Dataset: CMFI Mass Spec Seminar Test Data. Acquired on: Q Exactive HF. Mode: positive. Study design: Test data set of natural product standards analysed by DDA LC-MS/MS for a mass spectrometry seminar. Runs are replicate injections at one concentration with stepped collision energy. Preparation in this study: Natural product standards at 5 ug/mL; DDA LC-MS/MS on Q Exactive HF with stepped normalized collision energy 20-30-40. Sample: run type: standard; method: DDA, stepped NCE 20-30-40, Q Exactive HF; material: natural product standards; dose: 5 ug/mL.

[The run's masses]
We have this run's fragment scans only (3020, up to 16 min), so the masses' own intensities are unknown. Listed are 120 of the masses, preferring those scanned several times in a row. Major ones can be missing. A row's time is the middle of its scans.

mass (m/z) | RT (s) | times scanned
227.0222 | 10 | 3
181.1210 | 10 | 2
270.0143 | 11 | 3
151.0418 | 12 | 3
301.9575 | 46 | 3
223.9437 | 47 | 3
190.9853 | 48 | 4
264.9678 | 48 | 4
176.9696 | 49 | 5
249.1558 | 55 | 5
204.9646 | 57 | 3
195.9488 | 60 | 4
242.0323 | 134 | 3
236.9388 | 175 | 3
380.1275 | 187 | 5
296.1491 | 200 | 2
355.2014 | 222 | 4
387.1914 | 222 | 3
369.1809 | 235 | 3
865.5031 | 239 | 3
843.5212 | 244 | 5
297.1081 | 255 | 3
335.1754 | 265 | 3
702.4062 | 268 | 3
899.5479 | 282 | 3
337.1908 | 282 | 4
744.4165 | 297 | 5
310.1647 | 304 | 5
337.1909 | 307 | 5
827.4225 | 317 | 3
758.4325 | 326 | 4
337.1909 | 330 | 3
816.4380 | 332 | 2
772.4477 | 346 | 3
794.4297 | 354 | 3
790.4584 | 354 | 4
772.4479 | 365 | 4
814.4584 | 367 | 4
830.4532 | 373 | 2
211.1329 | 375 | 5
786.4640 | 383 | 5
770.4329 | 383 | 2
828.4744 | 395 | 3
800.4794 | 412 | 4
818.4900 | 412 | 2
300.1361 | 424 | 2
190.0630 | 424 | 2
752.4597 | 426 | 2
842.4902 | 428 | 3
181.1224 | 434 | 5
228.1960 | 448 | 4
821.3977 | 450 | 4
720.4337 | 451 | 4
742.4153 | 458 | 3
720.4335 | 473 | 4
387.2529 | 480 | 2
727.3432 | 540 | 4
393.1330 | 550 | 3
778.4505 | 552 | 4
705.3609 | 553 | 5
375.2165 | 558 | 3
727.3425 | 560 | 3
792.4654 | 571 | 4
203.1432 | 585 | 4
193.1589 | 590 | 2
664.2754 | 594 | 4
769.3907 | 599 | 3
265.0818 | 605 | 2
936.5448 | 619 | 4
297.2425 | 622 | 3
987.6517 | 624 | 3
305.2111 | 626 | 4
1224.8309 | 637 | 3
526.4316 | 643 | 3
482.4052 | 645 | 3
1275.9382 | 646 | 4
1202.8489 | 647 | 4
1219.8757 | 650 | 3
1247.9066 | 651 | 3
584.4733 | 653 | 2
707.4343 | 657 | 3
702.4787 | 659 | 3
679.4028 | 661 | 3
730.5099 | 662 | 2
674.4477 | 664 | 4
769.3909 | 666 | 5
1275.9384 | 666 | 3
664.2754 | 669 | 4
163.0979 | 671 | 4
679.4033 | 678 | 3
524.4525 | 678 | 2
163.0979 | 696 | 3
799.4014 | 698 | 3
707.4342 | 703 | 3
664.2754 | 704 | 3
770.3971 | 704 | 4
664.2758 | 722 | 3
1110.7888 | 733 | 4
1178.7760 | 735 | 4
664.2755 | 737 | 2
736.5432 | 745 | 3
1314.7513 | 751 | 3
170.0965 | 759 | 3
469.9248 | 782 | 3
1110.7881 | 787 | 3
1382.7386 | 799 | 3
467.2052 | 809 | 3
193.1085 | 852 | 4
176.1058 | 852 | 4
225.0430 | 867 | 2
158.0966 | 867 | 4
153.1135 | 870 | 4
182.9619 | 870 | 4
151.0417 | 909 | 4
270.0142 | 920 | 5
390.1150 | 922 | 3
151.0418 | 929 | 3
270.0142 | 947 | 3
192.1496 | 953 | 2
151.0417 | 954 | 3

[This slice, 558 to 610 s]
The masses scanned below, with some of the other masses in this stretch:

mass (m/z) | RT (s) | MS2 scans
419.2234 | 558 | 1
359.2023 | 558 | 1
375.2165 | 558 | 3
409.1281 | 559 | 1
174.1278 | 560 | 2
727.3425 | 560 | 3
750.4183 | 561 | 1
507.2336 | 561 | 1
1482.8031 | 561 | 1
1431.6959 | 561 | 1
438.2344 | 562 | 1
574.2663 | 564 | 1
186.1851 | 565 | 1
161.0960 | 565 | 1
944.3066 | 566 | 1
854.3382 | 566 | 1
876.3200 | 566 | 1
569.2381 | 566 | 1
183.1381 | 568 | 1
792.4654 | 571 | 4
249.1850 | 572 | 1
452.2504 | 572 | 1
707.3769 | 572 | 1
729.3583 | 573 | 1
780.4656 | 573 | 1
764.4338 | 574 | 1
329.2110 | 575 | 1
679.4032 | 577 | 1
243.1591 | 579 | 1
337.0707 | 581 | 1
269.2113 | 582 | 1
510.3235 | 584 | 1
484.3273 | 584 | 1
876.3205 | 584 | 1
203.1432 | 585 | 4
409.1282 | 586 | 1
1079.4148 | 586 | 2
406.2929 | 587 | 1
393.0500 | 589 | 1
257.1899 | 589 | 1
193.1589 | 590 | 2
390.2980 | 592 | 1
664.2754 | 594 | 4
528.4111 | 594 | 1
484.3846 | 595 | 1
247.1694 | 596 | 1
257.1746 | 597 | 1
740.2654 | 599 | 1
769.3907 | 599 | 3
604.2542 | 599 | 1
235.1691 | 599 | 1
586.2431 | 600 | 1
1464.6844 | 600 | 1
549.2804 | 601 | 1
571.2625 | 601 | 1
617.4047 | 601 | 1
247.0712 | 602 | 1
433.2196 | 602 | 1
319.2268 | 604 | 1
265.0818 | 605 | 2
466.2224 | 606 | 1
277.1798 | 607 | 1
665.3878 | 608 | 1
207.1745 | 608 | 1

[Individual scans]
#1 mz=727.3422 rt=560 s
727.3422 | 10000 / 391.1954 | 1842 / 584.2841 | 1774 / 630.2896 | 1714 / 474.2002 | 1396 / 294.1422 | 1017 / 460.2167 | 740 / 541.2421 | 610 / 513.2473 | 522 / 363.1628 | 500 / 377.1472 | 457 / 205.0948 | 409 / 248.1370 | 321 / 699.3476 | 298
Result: Tentatively Antibiotic A-54556B, CC=CC=CC=CC(=O)NC(Cc1ccccc1)C(=O)NC1COC(=O)C2CCCN2C(=O)C(C)NC(=O)C(C)N(C)C(=O)C2CCCN2C1=O or a related isomer (C37H48N6O8, [M+Na]+). Class: Peptidomimetics.
Peak formulas, by exact mass: 727.3422: precursor; 699.3476: C36H48N6NaO7+ loss of CO; 630.2896: C32H41N5NaO7+ loss of C5H7NO; 584.2841: C31H39N5NaO5+; 460.2167: C20H31N5NaO6+; 391.1954: C17H28N4NaO5+; 377.1472: C20H22N2NaO4+; 363.1628: C12H23N6O7+; 294.1422: C12H21N3NaO4+; 248.1370: C11H19N3NaO2+; 205.0948: C9H14N2NaO2+

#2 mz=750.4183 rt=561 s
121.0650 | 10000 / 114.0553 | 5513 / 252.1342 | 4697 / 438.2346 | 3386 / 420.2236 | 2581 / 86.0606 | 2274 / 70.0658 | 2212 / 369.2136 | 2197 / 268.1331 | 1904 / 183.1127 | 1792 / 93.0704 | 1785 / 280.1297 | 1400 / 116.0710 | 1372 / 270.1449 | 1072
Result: Ion formula probably C39H56N7O8+.
Peak formulas, by exact mass: 438.2346: C20H32N5O6+; 420.2236: C20H30N5O5+; 369.2136: C17H29N4O5+; 280.1297: C13H18N3O4+; 270.1449: C12H20N3O4+; 268.1331: C17H18NO2+; 252.1342: C12H18N3O3+; 183.1127: C9H15N2O2+; 121.0650: C8H9O+; 116.0710: C5H10NO2+; 114.0553: C5H8NO2+; 93.0704: C7H9+; 86.0606: C4H8NO+; 70.0658: C4H8N+

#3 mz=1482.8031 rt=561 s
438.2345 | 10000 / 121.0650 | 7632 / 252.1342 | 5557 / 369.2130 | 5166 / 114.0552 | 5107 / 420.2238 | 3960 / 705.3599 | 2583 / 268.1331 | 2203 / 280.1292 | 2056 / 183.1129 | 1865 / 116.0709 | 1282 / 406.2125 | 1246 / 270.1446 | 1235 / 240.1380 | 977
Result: Small ions: 121.0650 C8H9O+, 116.0709 C5H10NO2+, 114.0552 C5H8NO2+. No confident formula. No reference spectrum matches.

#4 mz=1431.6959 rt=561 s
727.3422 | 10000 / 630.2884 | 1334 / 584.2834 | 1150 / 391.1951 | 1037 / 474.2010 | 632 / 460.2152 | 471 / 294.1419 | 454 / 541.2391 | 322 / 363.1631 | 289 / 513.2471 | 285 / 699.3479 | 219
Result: Appears at about the same time as scan 1, and together they fit one molecule, C37H48N6O8, as [M+Na]+ there and [2M+Na]+ here. So this ion is probably C74H96N12NaO16+.

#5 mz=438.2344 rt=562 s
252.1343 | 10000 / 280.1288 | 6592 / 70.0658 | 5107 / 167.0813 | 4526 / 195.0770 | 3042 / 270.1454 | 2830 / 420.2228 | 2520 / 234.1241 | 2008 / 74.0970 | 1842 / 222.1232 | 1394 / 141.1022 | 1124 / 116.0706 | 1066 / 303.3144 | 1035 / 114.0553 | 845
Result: Likely formula C20H31N5O6 ([M+H]+, ion C20H32N5O6+).
Chance of each structure for C20H31N5O6 [M+H]+: CC1NC(=O)C(C)N(C)C(=O)C2CCCN2C(=O)C(N)COC(=O)C2CCCN2C1=O: 23%; none of these: 77%
Peak formulas, by exact mass: 280.1288: C13H18N3O4+; 270.1454: C12H20N3O4+; 252.1343: C12H18N3O3+; 234.1241: C12H16N3O2+; 222.1232: C11H16N3O2+; 195.0770: C9H11N2O3+; 167.0813: C8H11N2O2+; 141.1022: C7H13N2O+; 116.0706: C5H10NO2+; 114.0553: C5H8NO2+; 74.0970: C4H12N+; 70.0658: C4H8N+

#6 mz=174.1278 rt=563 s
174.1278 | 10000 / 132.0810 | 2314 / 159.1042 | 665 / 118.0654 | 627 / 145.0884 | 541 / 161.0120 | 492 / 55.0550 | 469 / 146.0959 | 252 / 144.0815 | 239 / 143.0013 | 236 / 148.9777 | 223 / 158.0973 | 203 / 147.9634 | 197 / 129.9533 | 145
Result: Likely 2,2,4-Trimethyl-1,2-dihydroquinoline, CC1=CC(C)(C)Nc2ccccc21 (C12H15N, [M+H]+). Class: Quinolines and derivatives.
Chance of each structure for C12H15N [M+H]+: 2,2,4-Trimethyl-1,2-dihydroquinoline, CC1=CC(C)(C)Nc2ccccc21: 86%; none of these: 14%
Peak formulas, by exact mass: 174.1278: precursor; 159.1042: C11H13N+•; 158.0973: C11H12N+ loss of CH4; 146.0959: C10H12N+ loss of C2H4; 145.0884: C10H11N+•; 144.0815: C10H10N+ loss of C2H6; 132.0810: C9H10N+ loss of C3H6; 118.0654: C8H8N+ loss of C4H8; 55.0550: C4H7+

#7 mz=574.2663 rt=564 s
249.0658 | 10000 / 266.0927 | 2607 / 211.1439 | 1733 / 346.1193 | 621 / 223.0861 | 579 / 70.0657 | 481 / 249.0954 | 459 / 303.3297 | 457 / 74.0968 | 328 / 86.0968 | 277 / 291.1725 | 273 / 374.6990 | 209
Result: Ion formula probably C31H36N5O6+.
Peak formulas, by exact mass: 346.1193: C20H16N3O3+; 266.0927: C15H12N3O2+; 249.0658: C15H9N2O2+; 223.0861: C14H11N2O+; 211.1439: C11H19N2O2+; 70.0657: C4H8N+

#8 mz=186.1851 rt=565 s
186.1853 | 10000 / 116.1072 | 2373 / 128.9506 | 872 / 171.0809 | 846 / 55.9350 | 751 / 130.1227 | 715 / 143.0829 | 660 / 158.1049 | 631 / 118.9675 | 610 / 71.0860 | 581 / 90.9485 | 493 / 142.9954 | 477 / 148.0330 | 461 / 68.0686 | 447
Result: Likely formula C11H23NO ([M+H]+, ion C11H24NO+).

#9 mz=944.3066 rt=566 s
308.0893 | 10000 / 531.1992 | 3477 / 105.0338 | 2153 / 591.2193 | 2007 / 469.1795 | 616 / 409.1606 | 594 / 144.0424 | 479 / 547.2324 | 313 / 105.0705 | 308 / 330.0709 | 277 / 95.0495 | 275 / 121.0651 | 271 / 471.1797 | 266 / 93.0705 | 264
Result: Ion formula probably C48H50F3NNaO14+.
Chance of each structure for C48H50F3NO14 [M+Na]+: CC(=O)OC1C(=O)C2(C)C(O)CC3OCC3(OC(C)=O)C2C(OC(=O)c2ccccc2)C2(O)CC(OC(=O)C(O)C(NC(=O)c3ccccc3)c3ccc(C(F)(F)F)cc3)C(C)=C1C2(C)C: 28%; CC(=O)OC1C(=O)C2(C)C(O)CC3OCC3(OC(C)=O)C2C(OC(=O)c2ccccc2)C2C(O)C(OC(=O)C(O)C(NC(=O)c3ccccc3)c3ccc(C(F)(F)F)cc3)C(C)=C1C2(C)C: 3%; none of these: 69%

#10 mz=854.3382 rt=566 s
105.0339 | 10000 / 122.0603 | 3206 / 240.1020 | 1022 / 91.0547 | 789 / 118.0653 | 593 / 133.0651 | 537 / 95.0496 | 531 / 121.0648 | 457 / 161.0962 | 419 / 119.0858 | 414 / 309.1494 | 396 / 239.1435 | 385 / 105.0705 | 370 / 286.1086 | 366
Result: Tentatively Paclitaxel, CC(=O)OC1C(=O)C2(C)C(O)CC3OCC3(OC(C)=O)C2C(OC(=O)c2ccccc2)C2(O)CC(OC(=O)C(O)C(NC(=O)c3ccccc3)c3ccccc3)C(C)=C1C2(C)C (C47H51NO14, [M+H]+). Class: Prenol lipids.
Chance of each structure for C47H51NO14 [M+H]+: Paclitaxel, CC(=O)OC1C(=O)C2(C)C(O)CC3OCC3(OC(C)=O)C2C(OC(=O)c2ccccc2)C2(O)CC(OC(=O)C(O)C(NC(=O)c3ccccc3)c3ccccc3)C(C)=C1C2(C)C: 53%; CC(=O)OC1C(=O)C2(C)C(O)CC3OCC3(OC(=O)c3ccccc3)C2C(OC(C)=O)C2(O)CC(OC(=O)C(O)C(NC(=O)c3ccccc3)c3ccccc3)C(C)=C1C2(C)C: 5%; none of these: 42%
Peak formulas, by exact mass: 240.1020: C15H14NO2+; 161.0962: C11H13O+; 133.0651: C9H9O+; 122.0603: C7H8NO+; 121.0648: C8H9O+; 119.0858: C9H11+; 118.0653: C8H8N+; 105.0339: C7H5O+; 95.0496: C6H7O+; 91.0547: C7H7+

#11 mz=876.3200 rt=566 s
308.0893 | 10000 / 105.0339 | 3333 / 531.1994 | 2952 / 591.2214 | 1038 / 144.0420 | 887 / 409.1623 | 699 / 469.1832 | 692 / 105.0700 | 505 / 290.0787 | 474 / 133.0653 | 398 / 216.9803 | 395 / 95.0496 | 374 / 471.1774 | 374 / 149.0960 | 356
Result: Elutes with scan 10, and together they fit one molecule, C47H51NO14, as [M+H]+ there and [M+Na]+ here. Tentatively Paclitaxel, CC(=O)OC1C(=O)C2(C)C(O)CC3OCC3(OC(C)=O)C2C(OC(=O)c2ccccc2)C2(O)CC(OC(=O)C(O)C(NC(=O)c3ccccc3)c3ccccc3)C(C)=C1C2(C)C (C47H51NO14, [M+Na]+). Class: Prenol lipids.
Chance of each structure for C47H51NO14 [M+Na]+: Paclitaxel, CC(=O)OC1C(=O)C2(C)C(O)CC3OCC3(OC(C)=O)C2C(OC(=O)c2ccccc2)C2(O)CC(OC(=O)C(O)C(NC(=O)c3ccccc3)c3ccccc3)C(C)=C1C2(C)C: 56%; CC(=O)OC1C(=O)C2(C)C(O)CC3OCC3(OC(=O)c3ccccc3)C2C(OC(C)=O)C2(O)CC(OC(=O)C(O)C(NC(=O)c3ccccc3)c3ccccc3)C(C)=C1C2(C)C: 5%; CC(=O)OC1C(=O)C2(C)C(O)CC(OC(C)=O)C3(CO3)C2C(OC(=O)c2ccccc2)C2(O)CC(OC(=O)C(O)C(NC(=O)c3ccccc3)c3ccccc3)C(C)=C1C2(C)C: 4%; none of these: 35%
Peak formulas, by exact mass: 531.1994: C29H32NaO8+; 469.1832: C24H30NaO8+; 409.1623: C22H26NaO6+; 308.0893: C16H15NNaO4+; 290.0787: C16H13NNaO3+; 144.0420: C7H7NNaO+; 105.0700: C8H9+; 105.0339: C7H5O+

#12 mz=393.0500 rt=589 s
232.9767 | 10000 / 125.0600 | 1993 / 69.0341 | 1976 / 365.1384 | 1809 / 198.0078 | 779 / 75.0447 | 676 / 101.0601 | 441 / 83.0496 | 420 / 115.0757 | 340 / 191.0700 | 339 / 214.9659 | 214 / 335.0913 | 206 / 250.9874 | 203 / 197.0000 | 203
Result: Likely formula C16H18Cl2O7 ([M+H]+, ion C16H19Cl2O7+).
Chance of each structure for C16H20Cl2O8 [M+H-H2O]+: CCc1c(Cl)c(O)c(Cl)c(O)c1C(=O)OC1C(C)OC(O)C(OC)C1O: 9%; CCc1c(Cl)c(O)c(Cl)c(O)c1C(=O)OC1C(O)C(C)OC(O)C1OC: 5%; none of these: 86%
Peak formulas, by exact mass: 232.9767: C9H7Cl2O3+; 125.0600: C7H9O2+; 101.0601: C5H9O2+; 83.0496: C5H7O+; 75.0447: C3H7O2+; 69.0341: C4H5O+

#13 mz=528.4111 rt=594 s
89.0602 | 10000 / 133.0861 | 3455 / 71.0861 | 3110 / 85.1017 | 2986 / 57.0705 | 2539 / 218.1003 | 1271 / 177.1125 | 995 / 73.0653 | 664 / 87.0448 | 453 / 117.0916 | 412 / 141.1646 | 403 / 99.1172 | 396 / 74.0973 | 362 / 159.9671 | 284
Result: [M+NH4]+ of C26H54O9; probably CCCCCCCCCCOCCOCCOCCOCCOCCOCCOCCOCCO or a near isomer. Class: Organooxygen compounds.
Peak formulas, by exact mass: 177.1125: C8H17O4+; 141.1646: C10H21+; 133.0861: C6H13O3+; 117.0916: C6H13O2+; 89.0602: C4H9O2+; 87.0448: C4H7O2+; 85.1017: C6H13+; 73.0653: C4H9O+; 71.0861: C5H11+; 57.0705: C4H9+

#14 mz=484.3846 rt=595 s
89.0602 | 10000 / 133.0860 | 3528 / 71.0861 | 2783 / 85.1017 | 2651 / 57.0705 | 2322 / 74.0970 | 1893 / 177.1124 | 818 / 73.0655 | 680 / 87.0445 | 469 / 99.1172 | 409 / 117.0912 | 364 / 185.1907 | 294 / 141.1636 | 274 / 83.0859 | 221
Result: Tentatively CCCCCCCCCCOCCOCCOCCOCCOCCOCCOCCO or a related isomer (C24H50O8, [M+NH4]+). Class: Organooxygen compounds.
Peak formulas, by exact mass: 177.1124: C8H17O4+; 133.0860: C6H13O3+; 99.1172: C7H15+; 89.0602: C4H9O2+; 87.0445: C4H7O2+; 85.1017: C6H13+; 73.0655: C4H9O+; 71.0861: C5H11+; 57.0705: C4H9+

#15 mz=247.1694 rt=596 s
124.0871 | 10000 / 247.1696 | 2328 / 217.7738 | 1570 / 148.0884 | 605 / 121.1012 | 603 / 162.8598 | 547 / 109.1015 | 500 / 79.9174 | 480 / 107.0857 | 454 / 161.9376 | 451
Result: The ion at 124.0871 would be the monomer if this is a proton-bound dimer. Small ions: 121.1012 C9H13+. No confident formula. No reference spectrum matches.

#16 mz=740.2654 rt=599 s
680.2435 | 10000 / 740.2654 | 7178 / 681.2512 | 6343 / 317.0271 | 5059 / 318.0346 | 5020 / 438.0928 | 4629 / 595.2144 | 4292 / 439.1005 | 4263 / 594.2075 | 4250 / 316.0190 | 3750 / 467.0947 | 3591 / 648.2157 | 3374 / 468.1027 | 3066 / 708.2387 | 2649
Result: Neutral losses: CH4O to 708.2387, C2H4O2 to 680.2435, C6H10O4 to 594.2075. No confident formula. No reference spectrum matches.

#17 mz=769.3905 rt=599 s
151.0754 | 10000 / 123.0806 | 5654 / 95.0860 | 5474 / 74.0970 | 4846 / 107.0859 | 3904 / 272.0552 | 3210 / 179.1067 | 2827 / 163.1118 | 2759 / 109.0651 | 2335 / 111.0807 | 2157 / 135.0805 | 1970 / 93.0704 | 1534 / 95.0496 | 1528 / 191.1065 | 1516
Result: Likely formula C41H56N2O12 ([M+H]+, ion C41H57N2O12+).
Chance of each structure for C41H56N2O12 [M+H]+: CCN(CC)C(=O)COc1cc2c(O)c3c(O)c(C)c4c(c13)C(=O)C(C)(OC=CC(OC)C(C)C(O)C(C)C(O)C(C)C(O)C(C)C=CC=C(C)C(=O)N2)O4: 29%; CCCNCc1c2c(O)c3c(O)c(C)c4c(c3c1O)C(=O)C(C)(OC=CC(OC)C(C)C(OC(C)=O)C(C)C(O)C(C)C(O)C(C)C=CC=C(C)C(=O)N2)O4: 7%; none of these: 64%
Peak formulas, by exact mass: 272.0552: C14H10NO5+; 191.1065: C12H15O2+; 179.1067: C11H15O2+; 163.1118: C11H15O+; 151.0754: C9H11O2+; 135.0805: C9H11O+; 123.0806: C8H11O+; 111.0807: C7H11O+; 109.0651: C7H9O+; 107.0859: C8H11+; 95.0860: C7H11+; 95.0496: C6H7O+; 93.0704: C7H9+; 74.0970: C4H12N+

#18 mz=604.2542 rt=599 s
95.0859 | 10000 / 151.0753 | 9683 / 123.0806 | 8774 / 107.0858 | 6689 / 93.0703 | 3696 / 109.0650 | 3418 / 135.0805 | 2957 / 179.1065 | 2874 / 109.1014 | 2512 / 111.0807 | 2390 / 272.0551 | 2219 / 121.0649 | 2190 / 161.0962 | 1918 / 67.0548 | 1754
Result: Ion formula probably C34H38NO9+.
Chance of each structure for C34H41NO11 [M+H-2H2O]+: Demethyl-desacetyl-rifamycin S, CC1=CC=CC(C)C(O)C(C)C(O)C(C)C(O)C(C)C(O)C=COC2(C)Oc3c(C)c(O)c4c(c3C2=O)C(=O)C=C(NC1=O)C4=O: 10%; none of these: 90%
Peak formulas, by exact mass: 272.0551: C14H10NO5+; 179.1065: C11H15O2+; 161.0962: C11H13O+; 151.0753: C9H11O2+; 135.0805: C9H11O+; 123.0806: C8H11O+; 121.0649: C8H9O+; 111.0807: C7H11O+; 109.1014: C8H13+; 109.0650: C7H9O+; 107.0858: C8H11+; 95.0859: C7H11+; 93.0703: C7H9+; 67.0548: C5H7+

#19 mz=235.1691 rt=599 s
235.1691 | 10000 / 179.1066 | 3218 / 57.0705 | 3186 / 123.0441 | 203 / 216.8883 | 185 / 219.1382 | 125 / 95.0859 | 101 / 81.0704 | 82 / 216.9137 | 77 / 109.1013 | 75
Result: Tentatively 3,5-Ditert-butyl-4-hydroxybenzaldehyde, CC(C)(C)c1cc(C=O)cc(C(C)(C)C)c1O (C15H22O2, [M+H]+).
Chance of each structure for C15H22O2 [M+H]+: 3,5-Ditert-butyl-4-hydroxybenzaldehyde, CC(C)(C)c1cc(C=O)cc(C(C)(C)C)c1O: 59%; 3,5-Di-tert-butylsalicylaldehyde, CC(C)(C)c1cc(C=O)c(O)c(C(C)(C)C)c1: 6%; none of these: 35%
Peak formulas, by exact mass: 235.1691: precursor; 179.1066: C11H15O2+ loss of C4H8; 123.0441: C7H7O2+; 57.0705: C4H9+

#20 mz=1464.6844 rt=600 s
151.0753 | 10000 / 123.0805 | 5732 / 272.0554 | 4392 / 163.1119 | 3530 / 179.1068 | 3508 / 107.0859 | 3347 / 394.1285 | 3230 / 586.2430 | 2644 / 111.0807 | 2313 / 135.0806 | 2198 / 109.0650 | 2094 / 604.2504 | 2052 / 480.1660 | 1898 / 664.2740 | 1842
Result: Small ions: 163.1119 C11H15O+, 135.0806 C9H11O+, 123.0805 C8H11O+, 111.0807 C7H11O+, 109.0650 C7H9O+, 107.0859 C8H11+. No confident formula. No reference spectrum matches.

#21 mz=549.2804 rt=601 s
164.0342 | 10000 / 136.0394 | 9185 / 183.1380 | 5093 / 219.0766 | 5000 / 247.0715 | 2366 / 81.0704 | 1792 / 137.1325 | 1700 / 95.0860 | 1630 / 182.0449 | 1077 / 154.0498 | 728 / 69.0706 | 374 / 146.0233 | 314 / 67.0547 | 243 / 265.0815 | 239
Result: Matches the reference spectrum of Antimycin A. Formula C28H40N2O9, ion [M+H]+, structure CCCCCCC1C(=O)OC(C)C(NC(=O)c2cccc(NC=O)c2O)C(=O)OC(C)C1OC(=O)CC(C)C. Class: Carboxylic acids and derivatives.
Peak formulas, by exact mass: 265.0815: C12H13N2O5+; 247.0715: C12H11N2O4+; 219.0766: C11H11N2O3+; 183.1380: C11H19O2+; 182.0449: C8H8NO4+; 164.0342: C8H6NO3+ (*C(=O)c1cccc(NC=O)c1O); 154.0498: C7H8NO3+; 137.1325: C10H17+; 136.0394: C7H6NO2+ (*c1cccc(NC=O)c1O); 95.0860: C7H11+; 81.0704: C6H9+

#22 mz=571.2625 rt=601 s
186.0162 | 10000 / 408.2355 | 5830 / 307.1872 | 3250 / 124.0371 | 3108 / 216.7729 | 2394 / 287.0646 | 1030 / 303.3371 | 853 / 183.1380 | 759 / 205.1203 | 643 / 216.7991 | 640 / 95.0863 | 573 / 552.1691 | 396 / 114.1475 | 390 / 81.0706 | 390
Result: Comes out with scan 21, and the two masses fit one molecule, C28H40N2O9, as [M+H]+ there and [M+Na]+ here. Tentatively Antimycin A, CCCCCCC1C(=O)OC(C)C(NC(=O)c2cccc(NC=O)c2O)C(=O)OC(C)C1OC(=O)CC(C)C (C28H40N2O9, [M+Na]+). Class: Benzene and substituted derivatives.
Chance of each structure for C28H40N2O9 [M+Na]+: Antimycin A, CCCCCCC1C(=O)OC(C)C(NC(=O)c2cccc(NC=O)c2O)C(=O)OC(C)C1OC(=O)CC(C)C: 64%; Antimycin A1a, CCCCCCC1C(=O)OC(C)C(NC(=O)c2cccc(NC=O)c2O)C(=O)OC(C)C1OC(=O)C(C)CC: 14%; CCCCCCC1C(=O)OC(C)C(NC(=O)c2cccc(NC=O)c2O)C(=O)OC(C)C1C(C)(CC)C(=O)O: 3%; none of these: 19%
Peak formulas, by exact mass: 408.2355: C20H35NNaO6+; 307.1872: C13H27N2O6+; 287.0646: C12H12N2NaO5+; 205.1203: C11H18NaO2+; 186.0162: C8H5NNaO3+; 183.1380: C11H19O2+; 124.0371: C4H7NNaO2+; 95.0863: C7H11+

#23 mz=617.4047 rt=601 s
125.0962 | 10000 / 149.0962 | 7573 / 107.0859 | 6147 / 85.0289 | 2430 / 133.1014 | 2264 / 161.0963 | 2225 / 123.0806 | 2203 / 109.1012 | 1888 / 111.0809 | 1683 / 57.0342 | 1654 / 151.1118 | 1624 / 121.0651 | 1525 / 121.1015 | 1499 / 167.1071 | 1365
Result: Ion formula probably C36H57O8+.
Peak formulas, by exact mass: 167.1071: C10H15O2+; 161.0963: C11H13O+; 151.1118: C10H15O+; 149.0962: C10H13O+; 133.1014: C10H13+; 125.0962: C8H13O+; 123.0806: C8H11O+; 121.1015: C9H13+; 121.0651: C8H9O+; 111.0809: C7H11O+; 109.1012: C8H13+; 107.0859: C8H11+; 85.0289: C4H5O2+; 57.0342: C3H5O+

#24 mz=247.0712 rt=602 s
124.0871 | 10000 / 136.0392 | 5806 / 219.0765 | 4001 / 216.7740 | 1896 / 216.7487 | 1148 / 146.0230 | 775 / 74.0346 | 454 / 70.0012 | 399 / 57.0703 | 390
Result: The ion is C12H11N2O4+. Another ion of the same compound would help confirm this. Some main peaks are unassigned, so the spectrum may be mixed.

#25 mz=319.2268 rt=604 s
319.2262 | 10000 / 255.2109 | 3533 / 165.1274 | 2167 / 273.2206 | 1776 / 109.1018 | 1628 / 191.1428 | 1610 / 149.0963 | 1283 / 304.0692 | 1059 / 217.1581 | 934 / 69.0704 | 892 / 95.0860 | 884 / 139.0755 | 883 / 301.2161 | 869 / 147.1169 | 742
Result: Likely formula C20H30O3 ([M+H]+, ion C20H31O3+). Class: Prenol lipids.
Chance of each structure for C20H30O3 [M+H]+: Isosteviol, CC12CCC3C(CCC4C(C)(C(=O)O)CCCC34C)(CC1=O)C2: 35%; Steviol, C=C1CC23CCC4C(C)(C(=O)O)CCCC4(C)C2CCC1(O)C3: 18%; C=CC1(C)CCC2C(=C(O)CC3C(C)(C(=O)O)CCCC23C)C1: 9%; 7alpha-Hydroxykaur-16-en-19-oic acid, C=C1CC23CC1CCC2C1(C)CCCC(C)(C(=O)O)C1CC3O: 4%; CC(C)C1=CC2=C(O)CC3C(C)(C(=O)O)CCCC3(C)C2CC1: 4%; none of these: 30%
Peak formulas, by exact mass: 319.2262: precursor; 301.2161: C20H29O2+ loss of H2O; 273.2206: C19H29O+ loss of CH2O2; 255.2109: C19H27+ loss of CH2O2 + H2O; 217.1581: C15H21O+; 191.1428: C13H19O+; 165.1274: C11H17O+; 149.0963: C10H13O+; 147.1169: C11H15+; 139.0755: C8H11O2+; 109.1018: C8H13+; 95.0860: C7H11+; 69.0704: C5H9+

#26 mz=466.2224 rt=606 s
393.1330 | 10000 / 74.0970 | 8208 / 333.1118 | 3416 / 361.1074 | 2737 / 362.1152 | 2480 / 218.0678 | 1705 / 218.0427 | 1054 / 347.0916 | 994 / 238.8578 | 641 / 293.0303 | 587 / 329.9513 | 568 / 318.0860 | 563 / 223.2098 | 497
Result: Likely formula C27H31NO6 ([M+H]+, ion C27H32NO6+).
Peak formulas, by exact mass: 393.1330: C23H21O6+ loss of C4H11N; 362.1152: C22H18O5+•; 333.1118: C21H17O4+; 74.0970: C4H12N+

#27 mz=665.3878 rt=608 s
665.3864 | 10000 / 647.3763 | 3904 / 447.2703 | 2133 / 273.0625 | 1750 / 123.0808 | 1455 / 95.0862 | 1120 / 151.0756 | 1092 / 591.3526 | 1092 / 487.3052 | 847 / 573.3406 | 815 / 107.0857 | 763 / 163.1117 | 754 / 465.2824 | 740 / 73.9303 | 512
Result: Likely formula C34H58O11 ([M+Na]+, ion C34H58NaO11+).
Chance of each structure for C34H58O11 [M+Na]+: 3-O-Demethylmonensin B, CC1CC(C)C(O)(CO)OC1C1CC(C)C(C2(C)CCC(C3(C)CCC4(CC(O)C(C)C(C(C)C(O)C(C)C(=O)O)O4)O3)O2)O1: 8%; 2-Demethylmonensin B, COC(CC(=O)O)C(C)C1OC2(CCC(C)(C3CCC(C)(C4OC(C5OC(O)(CO)C(C)CC5C)CC4C)O3)O2)CC(O)C1C: 3%; none of these: 89%
Peak formulas, by exact mass: 665.3864: precursor; 647.3763: C34H56NaO10+ loss of H2O; 573.3406: C31H50NaO8+ loss of C3H8O3; 465.2824: C24H42NaO7+; 163.1117: C11H15O+; 151.0756: C9H11O2+; 123.0808: C8H11O+; 107.0857: C8H11+; 95.0862: C7H11+

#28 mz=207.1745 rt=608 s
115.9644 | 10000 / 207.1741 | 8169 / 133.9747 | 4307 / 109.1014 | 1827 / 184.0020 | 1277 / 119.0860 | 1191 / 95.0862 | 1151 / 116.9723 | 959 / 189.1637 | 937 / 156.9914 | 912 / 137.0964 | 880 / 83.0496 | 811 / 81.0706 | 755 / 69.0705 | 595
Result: Likely formula C14H22O ([M+H]+, ion C14H23O+). Some main peaks are unassigned, so the spectrum may be mixed.

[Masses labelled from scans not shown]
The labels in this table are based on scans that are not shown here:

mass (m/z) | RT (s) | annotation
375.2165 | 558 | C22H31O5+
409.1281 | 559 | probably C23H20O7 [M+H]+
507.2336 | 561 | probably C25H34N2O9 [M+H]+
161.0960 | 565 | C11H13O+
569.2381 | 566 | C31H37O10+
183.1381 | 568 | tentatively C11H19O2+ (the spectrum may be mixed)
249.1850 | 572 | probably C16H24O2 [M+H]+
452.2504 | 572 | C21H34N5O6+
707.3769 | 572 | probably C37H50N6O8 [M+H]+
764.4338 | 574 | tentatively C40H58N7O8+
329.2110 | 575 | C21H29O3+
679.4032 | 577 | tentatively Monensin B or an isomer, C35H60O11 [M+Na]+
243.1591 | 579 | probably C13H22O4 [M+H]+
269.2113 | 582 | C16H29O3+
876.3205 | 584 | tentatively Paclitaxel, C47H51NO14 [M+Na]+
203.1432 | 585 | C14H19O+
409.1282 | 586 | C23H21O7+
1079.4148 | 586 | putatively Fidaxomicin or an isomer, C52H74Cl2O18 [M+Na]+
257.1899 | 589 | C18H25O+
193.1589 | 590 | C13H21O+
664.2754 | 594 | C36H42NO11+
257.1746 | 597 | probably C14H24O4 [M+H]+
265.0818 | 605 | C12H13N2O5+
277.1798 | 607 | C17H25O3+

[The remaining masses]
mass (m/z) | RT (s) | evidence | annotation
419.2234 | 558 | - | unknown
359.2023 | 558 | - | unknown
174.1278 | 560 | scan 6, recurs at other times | likely 2,2,4-Trimethyl-1,2-dihydroquinoline, C12H15N [M+H]+, usually a lab contaminant (perhaps background, or a peak's tail)
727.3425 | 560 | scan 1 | tentatively Antibiotic A-54556B or an isomer, C37H48N6O8 [M+Na]+
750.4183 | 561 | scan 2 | tentatively C39H56N7O8+
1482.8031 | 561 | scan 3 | unknown
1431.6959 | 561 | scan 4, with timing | probably [2M+Na]+ of the molecule that gives 727.3425 (tentatively Antibiotic A-54556B or an isomer)
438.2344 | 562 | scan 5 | probably C20H31N5O6 [M+H]+
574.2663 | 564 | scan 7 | tentatively C31H36N5O6+
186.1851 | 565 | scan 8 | probably C11H23NO [M+H]+
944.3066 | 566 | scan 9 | tentatively C48H50F3NNaO14+
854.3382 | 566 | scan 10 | tentatively Paclitaxel, C47H51NO14 [M+H]+
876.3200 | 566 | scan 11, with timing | probably [M+Na]+ of the molecule that gives 854.3382 (tentatively Paclitaxel)
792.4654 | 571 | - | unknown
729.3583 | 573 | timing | probably [M+Na]+ of the molecule that gives 707.3769 (C37H50N6O8)
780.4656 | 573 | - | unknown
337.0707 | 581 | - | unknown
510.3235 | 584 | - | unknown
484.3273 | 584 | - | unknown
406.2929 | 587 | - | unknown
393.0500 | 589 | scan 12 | probably C16H18Cl2O7 [M+H]+
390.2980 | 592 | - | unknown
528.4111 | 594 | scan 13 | likely CCCCCCCCCCOCCOCCOCCOCCOCCOCCOCCOCCO or an isomer, C26H54O9 [M+NH4]+, usually a lab contaminant
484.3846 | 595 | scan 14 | tentatively CCCCCCCCCCOCCOCCOCCOCCOCCOCCOCCO or an isomer, C24H50O8 [M+NH4]+, usually a lab contaminant
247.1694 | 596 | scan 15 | unknown
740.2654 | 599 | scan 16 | unknown
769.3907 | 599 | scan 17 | probably C41H56N2O12 [M+H]+
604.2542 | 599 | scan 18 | tentatively C34H38NO9+
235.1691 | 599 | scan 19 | tentatively 3,5-Ditert-butyl-4-hydroxybenzaldehyde, C15H22O2 [M+H]+, usually a lab contaminant
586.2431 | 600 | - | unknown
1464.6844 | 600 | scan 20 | unknown
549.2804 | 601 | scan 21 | putatively Antimycin A, C28H40N2O9 [M+H]+
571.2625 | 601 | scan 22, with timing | probably [M+Na]+ of the molecule that gives 549.2804 (putatively Antimycin A)
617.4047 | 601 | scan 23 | tentatively C36H57O8+
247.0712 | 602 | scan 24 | probably C12H11N2O4+ (the spectrum may be mixed)
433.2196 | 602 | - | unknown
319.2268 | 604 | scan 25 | probably C20H30O3 [M+H]+
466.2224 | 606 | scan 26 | probably C27H31NO6 [M+H]+
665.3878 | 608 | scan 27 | probably C34H58O11 [M+Na]+
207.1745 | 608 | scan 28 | probably C14H22O [M+H]+ (the spectrum may be mixed)

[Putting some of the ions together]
- At 560 s, 2 masses probably come from one molecule, tentatively Antibiotic A-54556B or an isomer (C37H48N6O8): 727.3425 [M+Na]+ and 1431.6959 [2M+Na]+.
- At 566 s, 2 masses probably come from one molecule, tentatively Paclitaxel (C47H51NO14): 854.3382 [M+H]+ and 876.3200 [M+Na]+.
- At 572 s, 2 masses probably come from one molecule, C37H50N6O8: 707.3769 [M+H]+ and 729.3583 [M+Na]+.
- At 601 s, 2 masses probably come from one molecule, putatively Antimycin A (C28H40N2O9): 549.2804 [M+H]+ and 571.2625 [M+Na]+.